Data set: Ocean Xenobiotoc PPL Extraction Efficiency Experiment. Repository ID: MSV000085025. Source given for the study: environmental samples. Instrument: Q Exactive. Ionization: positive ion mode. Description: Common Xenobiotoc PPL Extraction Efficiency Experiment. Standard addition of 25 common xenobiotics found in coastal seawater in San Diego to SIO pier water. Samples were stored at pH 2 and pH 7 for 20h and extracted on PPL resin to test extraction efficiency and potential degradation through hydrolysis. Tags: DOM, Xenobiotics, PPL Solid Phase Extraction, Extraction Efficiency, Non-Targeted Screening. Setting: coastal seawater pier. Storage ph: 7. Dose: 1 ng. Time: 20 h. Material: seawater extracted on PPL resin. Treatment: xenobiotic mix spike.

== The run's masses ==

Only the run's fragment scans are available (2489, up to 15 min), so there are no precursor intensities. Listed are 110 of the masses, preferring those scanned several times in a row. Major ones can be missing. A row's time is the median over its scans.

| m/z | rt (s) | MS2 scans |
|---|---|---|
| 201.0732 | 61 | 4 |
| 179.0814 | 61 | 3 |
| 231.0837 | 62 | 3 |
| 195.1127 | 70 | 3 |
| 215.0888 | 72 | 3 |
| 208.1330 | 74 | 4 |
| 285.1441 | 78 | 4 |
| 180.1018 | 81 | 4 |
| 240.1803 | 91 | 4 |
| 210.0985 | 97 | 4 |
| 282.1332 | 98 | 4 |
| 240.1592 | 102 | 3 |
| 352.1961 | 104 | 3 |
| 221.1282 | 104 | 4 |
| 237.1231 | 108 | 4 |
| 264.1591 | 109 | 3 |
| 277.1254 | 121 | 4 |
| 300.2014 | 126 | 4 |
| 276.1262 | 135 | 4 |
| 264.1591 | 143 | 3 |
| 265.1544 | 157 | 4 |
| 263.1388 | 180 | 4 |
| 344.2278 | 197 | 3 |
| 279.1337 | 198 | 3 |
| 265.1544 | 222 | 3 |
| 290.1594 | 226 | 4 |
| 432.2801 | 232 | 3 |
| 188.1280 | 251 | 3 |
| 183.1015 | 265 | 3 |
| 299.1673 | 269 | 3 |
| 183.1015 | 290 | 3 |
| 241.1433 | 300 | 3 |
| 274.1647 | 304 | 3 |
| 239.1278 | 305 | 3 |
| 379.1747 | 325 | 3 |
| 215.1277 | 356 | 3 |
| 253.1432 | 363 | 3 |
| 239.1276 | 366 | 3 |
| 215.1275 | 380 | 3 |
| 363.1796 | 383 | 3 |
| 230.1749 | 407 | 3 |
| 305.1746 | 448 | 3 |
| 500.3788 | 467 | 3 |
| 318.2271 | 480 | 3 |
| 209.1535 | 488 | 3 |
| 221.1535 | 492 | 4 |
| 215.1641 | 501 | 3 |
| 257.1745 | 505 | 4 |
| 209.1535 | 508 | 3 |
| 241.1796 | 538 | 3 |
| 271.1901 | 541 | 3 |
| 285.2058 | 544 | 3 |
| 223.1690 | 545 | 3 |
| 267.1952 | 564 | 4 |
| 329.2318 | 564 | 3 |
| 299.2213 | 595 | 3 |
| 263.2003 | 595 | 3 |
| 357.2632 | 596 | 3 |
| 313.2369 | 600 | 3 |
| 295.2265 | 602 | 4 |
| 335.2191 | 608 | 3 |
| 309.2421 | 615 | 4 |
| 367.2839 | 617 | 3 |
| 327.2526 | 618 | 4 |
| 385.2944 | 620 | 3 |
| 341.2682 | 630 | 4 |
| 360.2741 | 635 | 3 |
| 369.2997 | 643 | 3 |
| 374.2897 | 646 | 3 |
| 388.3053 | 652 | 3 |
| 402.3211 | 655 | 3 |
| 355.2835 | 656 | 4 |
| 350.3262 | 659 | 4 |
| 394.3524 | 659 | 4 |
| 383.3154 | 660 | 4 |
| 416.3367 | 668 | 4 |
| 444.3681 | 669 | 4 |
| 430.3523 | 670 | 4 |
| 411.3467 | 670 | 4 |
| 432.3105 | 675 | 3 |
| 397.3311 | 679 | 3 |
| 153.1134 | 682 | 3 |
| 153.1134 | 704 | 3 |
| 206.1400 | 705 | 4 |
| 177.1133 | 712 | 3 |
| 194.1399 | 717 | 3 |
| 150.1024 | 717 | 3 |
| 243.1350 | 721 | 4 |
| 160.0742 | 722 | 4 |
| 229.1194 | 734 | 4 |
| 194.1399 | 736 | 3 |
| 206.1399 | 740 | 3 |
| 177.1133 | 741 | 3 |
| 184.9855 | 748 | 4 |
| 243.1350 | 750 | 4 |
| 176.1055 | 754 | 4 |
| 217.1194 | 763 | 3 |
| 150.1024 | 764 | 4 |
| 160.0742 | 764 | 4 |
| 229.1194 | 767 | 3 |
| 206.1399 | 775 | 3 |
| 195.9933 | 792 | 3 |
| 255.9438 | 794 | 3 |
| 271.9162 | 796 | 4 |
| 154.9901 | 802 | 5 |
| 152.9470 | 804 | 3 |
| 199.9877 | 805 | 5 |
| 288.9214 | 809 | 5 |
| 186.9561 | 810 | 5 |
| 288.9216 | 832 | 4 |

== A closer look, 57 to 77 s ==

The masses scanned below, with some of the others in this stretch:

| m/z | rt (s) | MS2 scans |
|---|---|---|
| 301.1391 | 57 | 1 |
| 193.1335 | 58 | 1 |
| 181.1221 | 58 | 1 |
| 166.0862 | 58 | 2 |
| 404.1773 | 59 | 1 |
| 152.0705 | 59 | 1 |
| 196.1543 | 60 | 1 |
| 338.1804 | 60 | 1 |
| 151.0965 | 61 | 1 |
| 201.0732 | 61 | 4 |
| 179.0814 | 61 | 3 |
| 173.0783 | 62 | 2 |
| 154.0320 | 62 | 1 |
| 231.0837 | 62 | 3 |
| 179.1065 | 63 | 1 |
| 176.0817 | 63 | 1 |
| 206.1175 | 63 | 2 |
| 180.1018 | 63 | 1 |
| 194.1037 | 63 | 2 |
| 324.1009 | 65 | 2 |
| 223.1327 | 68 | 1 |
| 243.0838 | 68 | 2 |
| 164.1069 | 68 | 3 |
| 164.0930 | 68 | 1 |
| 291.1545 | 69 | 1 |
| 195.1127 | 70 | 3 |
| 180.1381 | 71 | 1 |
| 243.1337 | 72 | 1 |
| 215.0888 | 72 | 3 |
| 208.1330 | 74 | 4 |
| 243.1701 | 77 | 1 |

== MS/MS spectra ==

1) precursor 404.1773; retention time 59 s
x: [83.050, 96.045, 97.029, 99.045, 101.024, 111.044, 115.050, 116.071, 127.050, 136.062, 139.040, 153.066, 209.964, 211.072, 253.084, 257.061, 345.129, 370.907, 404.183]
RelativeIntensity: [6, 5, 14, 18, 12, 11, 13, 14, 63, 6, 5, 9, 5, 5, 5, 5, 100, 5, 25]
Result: Low-mass fragments fit 127.050 C5H7N2O2+, 116.071 C5H10NO2+, 115.050 C4H7N2O2+, 99.045 C5H7O2+, 97.029 C5H5O2+.

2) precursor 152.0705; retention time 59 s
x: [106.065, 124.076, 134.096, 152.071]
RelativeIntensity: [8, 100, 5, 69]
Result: The ion is C8H10NO2+. (p = 1.00) Class: Pyridines and derivatives.

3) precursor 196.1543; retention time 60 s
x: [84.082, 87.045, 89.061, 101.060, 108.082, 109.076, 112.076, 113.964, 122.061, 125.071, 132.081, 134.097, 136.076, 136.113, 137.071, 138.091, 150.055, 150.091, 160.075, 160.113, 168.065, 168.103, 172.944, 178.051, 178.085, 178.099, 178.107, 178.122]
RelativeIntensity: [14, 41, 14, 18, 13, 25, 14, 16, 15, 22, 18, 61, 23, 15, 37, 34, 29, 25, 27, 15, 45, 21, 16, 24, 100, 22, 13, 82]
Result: Best ion formula, uncertain: C8H22NO4+. The call may need more than this one scan.

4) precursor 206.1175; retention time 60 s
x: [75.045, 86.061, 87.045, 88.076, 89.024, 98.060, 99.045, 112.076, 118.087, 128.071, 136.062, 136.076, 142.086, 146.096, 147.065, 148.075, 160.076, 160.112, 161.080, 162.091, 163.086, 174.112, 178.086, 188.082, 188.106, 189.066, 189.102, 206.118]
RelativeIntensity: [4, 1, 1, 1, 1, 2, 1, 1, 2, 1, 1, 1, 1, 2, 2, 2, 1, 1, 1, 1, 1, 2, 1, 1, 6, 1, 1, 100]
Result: The ion is C12H16NO2+. (p = 0.96)

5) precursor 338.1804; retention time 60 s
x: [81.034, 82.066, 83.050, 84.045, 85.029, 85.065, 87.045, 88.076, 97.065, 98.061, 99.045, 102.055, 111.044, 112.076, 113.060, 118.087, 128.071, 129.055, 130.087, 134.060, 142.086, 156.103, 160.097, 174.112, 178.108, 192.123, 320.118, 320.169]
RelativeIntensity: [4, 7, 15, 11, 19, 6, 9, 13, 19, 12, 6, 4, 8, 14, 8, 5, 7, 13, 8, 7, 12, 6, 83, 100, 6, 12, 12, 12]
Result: The ion is C14H28NO8+. (p = 0.99) Class: Organooxygen compounds.

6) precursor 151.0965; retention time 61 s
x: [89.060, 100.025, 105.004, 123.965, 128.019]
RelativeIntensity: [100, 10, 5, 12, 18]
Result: Likely Triethylene glycol, OCCOCCOCCO (C6H14O4, [M+H]+). (p = 0.80). Class: Organooxygen compounds.
Chance of each structure for C6H14O4 [M+H]+: Triethylene glycol, OCCOCCOCCO, p=0.80; none of these, p=0.20

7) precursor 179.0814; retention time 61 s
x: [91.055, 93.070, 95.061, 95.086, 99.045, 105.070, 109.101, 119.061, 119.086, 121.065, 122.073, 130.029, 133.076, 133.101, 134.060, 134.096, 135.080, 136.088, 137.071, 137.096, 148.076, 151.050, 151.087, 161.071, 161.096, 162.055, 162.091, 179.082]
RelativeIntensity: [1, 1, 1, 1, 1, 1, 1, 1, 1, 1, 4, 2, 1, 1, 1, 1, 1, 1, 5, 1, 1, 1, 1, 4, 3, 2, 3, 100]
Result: The ion is C9H11N2O2+. (p = 0.99)

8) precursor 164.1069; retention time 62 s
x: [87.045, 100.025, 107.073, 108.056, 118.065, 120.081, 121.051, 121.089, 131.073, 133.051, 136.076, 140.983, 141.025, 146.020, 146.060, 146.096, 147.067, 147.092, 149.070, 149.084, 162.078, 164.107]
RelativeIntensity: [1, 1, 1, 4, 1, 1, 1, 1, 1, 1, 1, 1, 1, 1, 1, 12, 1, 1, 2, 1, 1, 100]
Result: Ion C10H14NO+, likely [M+H]+ of C10H13NO; structure open. (p = 0.91)

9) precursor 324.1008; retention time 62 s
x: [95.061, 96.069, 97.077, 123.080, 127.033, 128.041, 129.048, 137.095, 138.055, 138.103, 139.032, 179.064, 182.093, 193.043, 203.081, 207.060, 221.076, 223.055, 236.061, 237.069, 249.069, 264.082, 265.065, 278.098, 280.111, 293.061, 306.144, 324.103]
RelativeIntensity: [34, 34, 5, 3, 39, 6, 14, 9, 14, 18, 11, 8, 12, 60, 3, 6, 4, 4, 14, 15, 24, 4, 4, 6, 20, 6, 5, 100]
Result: The ion is C14H18N3O4S+. (p = 0.93)

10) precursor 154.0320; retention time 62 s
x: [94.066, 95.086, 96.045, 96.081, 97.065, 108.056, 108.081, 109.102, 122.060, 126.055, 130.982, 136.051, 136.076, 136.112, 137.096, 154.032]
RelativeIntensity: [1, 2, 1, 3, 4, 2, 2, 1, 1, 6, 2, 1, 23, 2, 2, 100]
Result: Low-mass fragments fit 122.060 C7H8NO+, 108.056 C5H6N3+, 96.045 C5H6NO+.

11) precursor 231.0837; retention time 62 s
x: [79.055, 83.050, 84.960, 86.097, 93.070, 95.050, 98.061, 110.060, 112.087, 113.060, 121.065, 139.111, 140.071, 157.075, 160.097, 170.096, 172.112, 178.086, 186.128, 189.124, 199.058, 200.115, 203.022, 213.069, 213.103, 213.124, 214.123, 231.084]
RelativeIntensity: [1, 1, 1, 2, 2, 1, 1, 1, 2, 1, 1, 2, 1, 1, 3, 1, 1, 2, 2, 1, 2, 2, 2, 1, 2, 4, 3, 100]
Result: Mass differences fit CH4O to 199.058. Low-mass fragments fit 140.071 C7H10NO2+, 121.065 C8H9O+, 110.060 C6H8NO+, 95.050 C6H7O+, 93.070 C7H9+.

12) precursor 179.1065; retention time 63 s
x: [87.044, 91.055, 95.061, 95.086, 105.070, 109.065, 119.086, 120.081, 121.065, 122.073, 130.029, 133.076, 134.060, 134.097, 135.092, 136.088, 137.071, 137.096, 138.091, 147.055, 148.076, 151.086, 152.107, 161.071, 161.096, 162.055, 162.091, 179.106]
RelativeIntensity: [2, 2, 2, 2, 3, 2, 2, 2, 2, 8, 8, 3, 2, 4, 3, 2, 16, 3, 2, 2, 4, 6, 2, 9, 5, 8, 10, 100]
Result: Mass differences fit H2O to 161.096, C2H2O to 137.096, C2H4O2 to 119.086. Low-mass fragments fit 161.096 C11H13O+, 148.076 C9H10NO+, 137.071 C7H9N2O+, 135.092 C8H11N2+, 134.097 C9H12N+.

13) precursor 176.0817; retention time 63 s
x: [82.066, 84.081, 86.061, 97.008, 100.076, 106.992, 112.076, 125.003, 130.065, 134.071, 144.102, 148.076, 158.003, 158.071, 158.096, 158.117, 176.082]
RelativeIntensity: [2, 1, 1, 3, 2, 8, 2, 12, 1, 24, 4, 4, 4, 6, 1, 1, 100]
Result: Mass differences fit H2O to 158.071, C2H2O to 134.071. Ion C9H10N3O+, likely [M+H]+ of C9H9N3O; structure open.

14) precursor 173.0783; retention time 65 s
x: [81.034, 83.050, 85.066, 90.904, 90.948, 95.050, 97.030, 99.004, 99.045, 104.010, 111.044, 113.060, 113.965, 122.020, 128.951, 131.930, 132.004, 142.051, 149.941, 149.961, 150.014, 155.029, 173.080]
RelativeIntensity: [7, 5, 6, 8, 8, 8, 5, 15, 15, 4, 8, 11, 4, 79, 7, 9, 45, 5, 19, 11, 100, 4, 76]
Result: Best ion formula, uncertain: C6H14NaO4+. Some main peaks are unassigned, so the spectrum may be mixed.

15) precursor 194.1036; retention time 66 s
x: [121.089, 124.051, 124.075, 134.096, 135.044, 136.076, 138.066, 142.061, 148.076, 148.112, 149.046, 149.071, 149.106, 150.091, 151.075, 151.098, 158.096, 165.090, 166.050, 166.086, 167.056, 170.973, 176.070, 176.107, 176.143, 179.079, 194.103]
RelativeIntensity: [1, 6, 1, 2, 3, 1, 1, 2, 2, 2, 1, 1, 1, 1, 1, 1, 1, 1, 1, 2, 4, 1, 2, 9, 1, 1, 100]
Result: Mass differences fit C2H7N to 149.046. The ion is C8H12N5O+. This scan alone may not settle the call.

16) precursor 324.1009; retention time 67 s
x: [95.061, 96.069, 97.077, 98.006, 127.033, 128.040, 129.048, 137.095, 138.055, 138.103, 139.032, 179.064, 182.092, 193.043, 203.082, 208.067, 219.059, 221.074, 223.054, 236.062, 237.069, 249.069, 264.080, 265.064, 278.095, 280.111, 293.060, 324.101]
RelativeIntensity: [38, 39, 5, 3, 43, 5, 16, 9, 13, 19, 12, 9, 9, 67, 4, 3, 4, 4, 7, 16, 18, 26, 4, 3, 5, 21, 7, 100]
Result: The ion is C14H18N3O4S+. (p = 0.93)

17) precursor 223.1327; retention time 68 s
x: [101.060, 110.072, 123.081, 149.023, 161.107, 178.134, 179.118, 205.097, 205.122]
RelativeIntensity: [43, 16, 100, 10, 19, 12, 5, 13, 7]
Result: Best ion formula, uncertain: C13H19O3+. This ion alone may not settle the call. (p = 0.81)

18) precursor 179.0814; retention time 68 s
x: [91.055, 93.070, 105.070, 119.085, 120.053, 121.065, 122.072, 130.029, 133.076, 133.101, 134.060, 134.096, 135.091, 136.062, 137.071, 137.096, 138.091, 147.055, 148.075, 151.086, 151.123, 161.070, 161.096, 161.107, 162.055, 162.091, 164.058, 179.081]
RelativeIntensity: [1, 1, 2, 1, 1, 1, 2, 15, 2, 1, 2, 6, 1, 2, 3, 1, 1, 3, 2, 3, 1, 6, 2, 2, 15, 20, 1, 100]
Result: Mass differences fit NH3 to 162.055, H2O to 161.070, CO to 151.086, C2H2O to 137.071. The ion is C9H11N2O2+. (p = 0.97)

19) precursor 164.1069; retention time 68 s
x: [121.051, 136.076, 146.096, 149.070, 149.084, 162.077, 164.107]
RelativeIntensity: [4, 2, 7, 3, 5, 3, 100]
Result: Mass differences fit H2O to 146.096, C2H4 to 136.076. Ion C10H14NO+, likely [M+H]+ of C10H13NO; structure open. (p = 0.88)

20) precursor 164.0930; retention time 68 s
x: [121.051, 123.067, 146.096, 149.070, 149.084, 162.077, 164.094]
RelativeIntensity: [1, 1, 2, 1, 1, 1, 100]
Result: The ion is C7H10N5+.

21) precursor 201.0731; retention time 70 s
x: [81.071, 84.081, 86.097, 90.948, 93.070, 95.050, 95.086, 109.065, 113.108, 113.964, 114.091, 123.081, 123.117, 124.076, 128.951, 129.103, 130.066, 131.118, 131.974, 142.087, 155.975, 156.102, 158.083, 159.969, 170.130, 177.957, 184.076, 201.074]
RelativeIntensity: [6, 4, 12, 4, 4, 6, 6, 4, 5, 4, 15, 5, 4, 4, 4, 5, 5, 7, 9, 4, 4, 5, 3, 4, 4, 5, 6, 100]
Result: Low-mass fragments fit 124.076 C7H10NO+.

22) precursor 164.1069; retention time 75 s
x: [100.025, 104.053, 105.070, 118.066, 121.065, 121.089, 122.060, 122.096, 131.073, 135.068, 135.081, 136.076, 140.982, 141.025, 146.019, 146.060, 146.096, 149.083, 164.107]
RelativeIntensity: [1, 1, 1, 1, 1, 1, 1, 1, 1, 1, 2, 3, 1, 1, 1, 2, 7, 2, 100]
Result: Ion C10H14NO+, likely [M+H]+ of C10H13NO; structure open. (p = 0.73)

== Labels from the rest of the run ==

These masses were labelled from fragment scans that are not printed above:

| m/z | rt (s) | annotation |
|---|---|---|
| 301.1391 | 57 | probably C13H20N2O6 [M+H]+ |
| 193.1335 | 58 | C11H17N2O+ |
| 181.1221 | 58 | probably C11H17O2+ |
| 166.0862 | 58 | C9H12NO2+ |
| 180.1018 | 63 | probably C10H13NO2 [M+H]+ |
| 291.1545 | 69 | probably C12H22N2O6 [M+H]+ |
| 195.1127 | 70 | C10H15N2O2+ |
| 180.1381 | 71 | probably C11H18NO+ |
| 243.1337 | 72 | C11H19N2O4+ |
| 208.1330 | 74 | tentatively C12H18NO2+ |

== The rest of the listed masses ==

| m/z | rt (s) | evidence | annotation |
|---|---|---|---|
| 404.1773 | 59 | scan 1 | unknown |
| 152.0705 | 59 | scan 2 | C8H10NO2+ |
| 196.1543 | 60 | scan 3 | tentatively C8H22NO4+ |
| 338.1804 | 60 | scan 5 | C14H28NO8+ |
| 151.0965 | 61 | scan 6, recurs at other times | likely Triethylene glycol, C6H14O4 [M+H]+, usually a lab contaminant (perhaps background, or a peak's tail) |
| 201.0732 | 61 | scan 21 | unknown |
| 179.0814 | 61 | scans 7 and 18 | C9H11N2O2+ |
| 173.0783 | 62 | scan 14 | tentatively C6H14NaO4+ (the spectrum may be mixed) |
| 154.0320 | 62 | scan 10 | unknown |
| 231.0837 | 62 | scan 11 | unknown |
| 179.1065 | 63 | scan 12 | unknown |
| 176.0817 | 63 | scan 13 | probably C9H9N3O [M+H]+ |
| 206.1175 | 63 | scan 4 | C12H16NO2+ |
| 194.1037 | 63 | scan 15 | probably C8H12N5O+ |
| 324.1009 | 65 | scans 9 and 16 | C14H18N3O4S+ |
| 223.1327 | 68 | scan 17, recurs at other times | tentatively C13H19O3+ (perhaps background, or a peak's tail) |
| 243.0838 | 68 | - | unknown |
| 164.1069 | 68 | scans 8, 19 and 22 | probably C10H13NO [M+H]+ |
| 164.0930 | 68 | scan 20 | probably C7H10N5+ |
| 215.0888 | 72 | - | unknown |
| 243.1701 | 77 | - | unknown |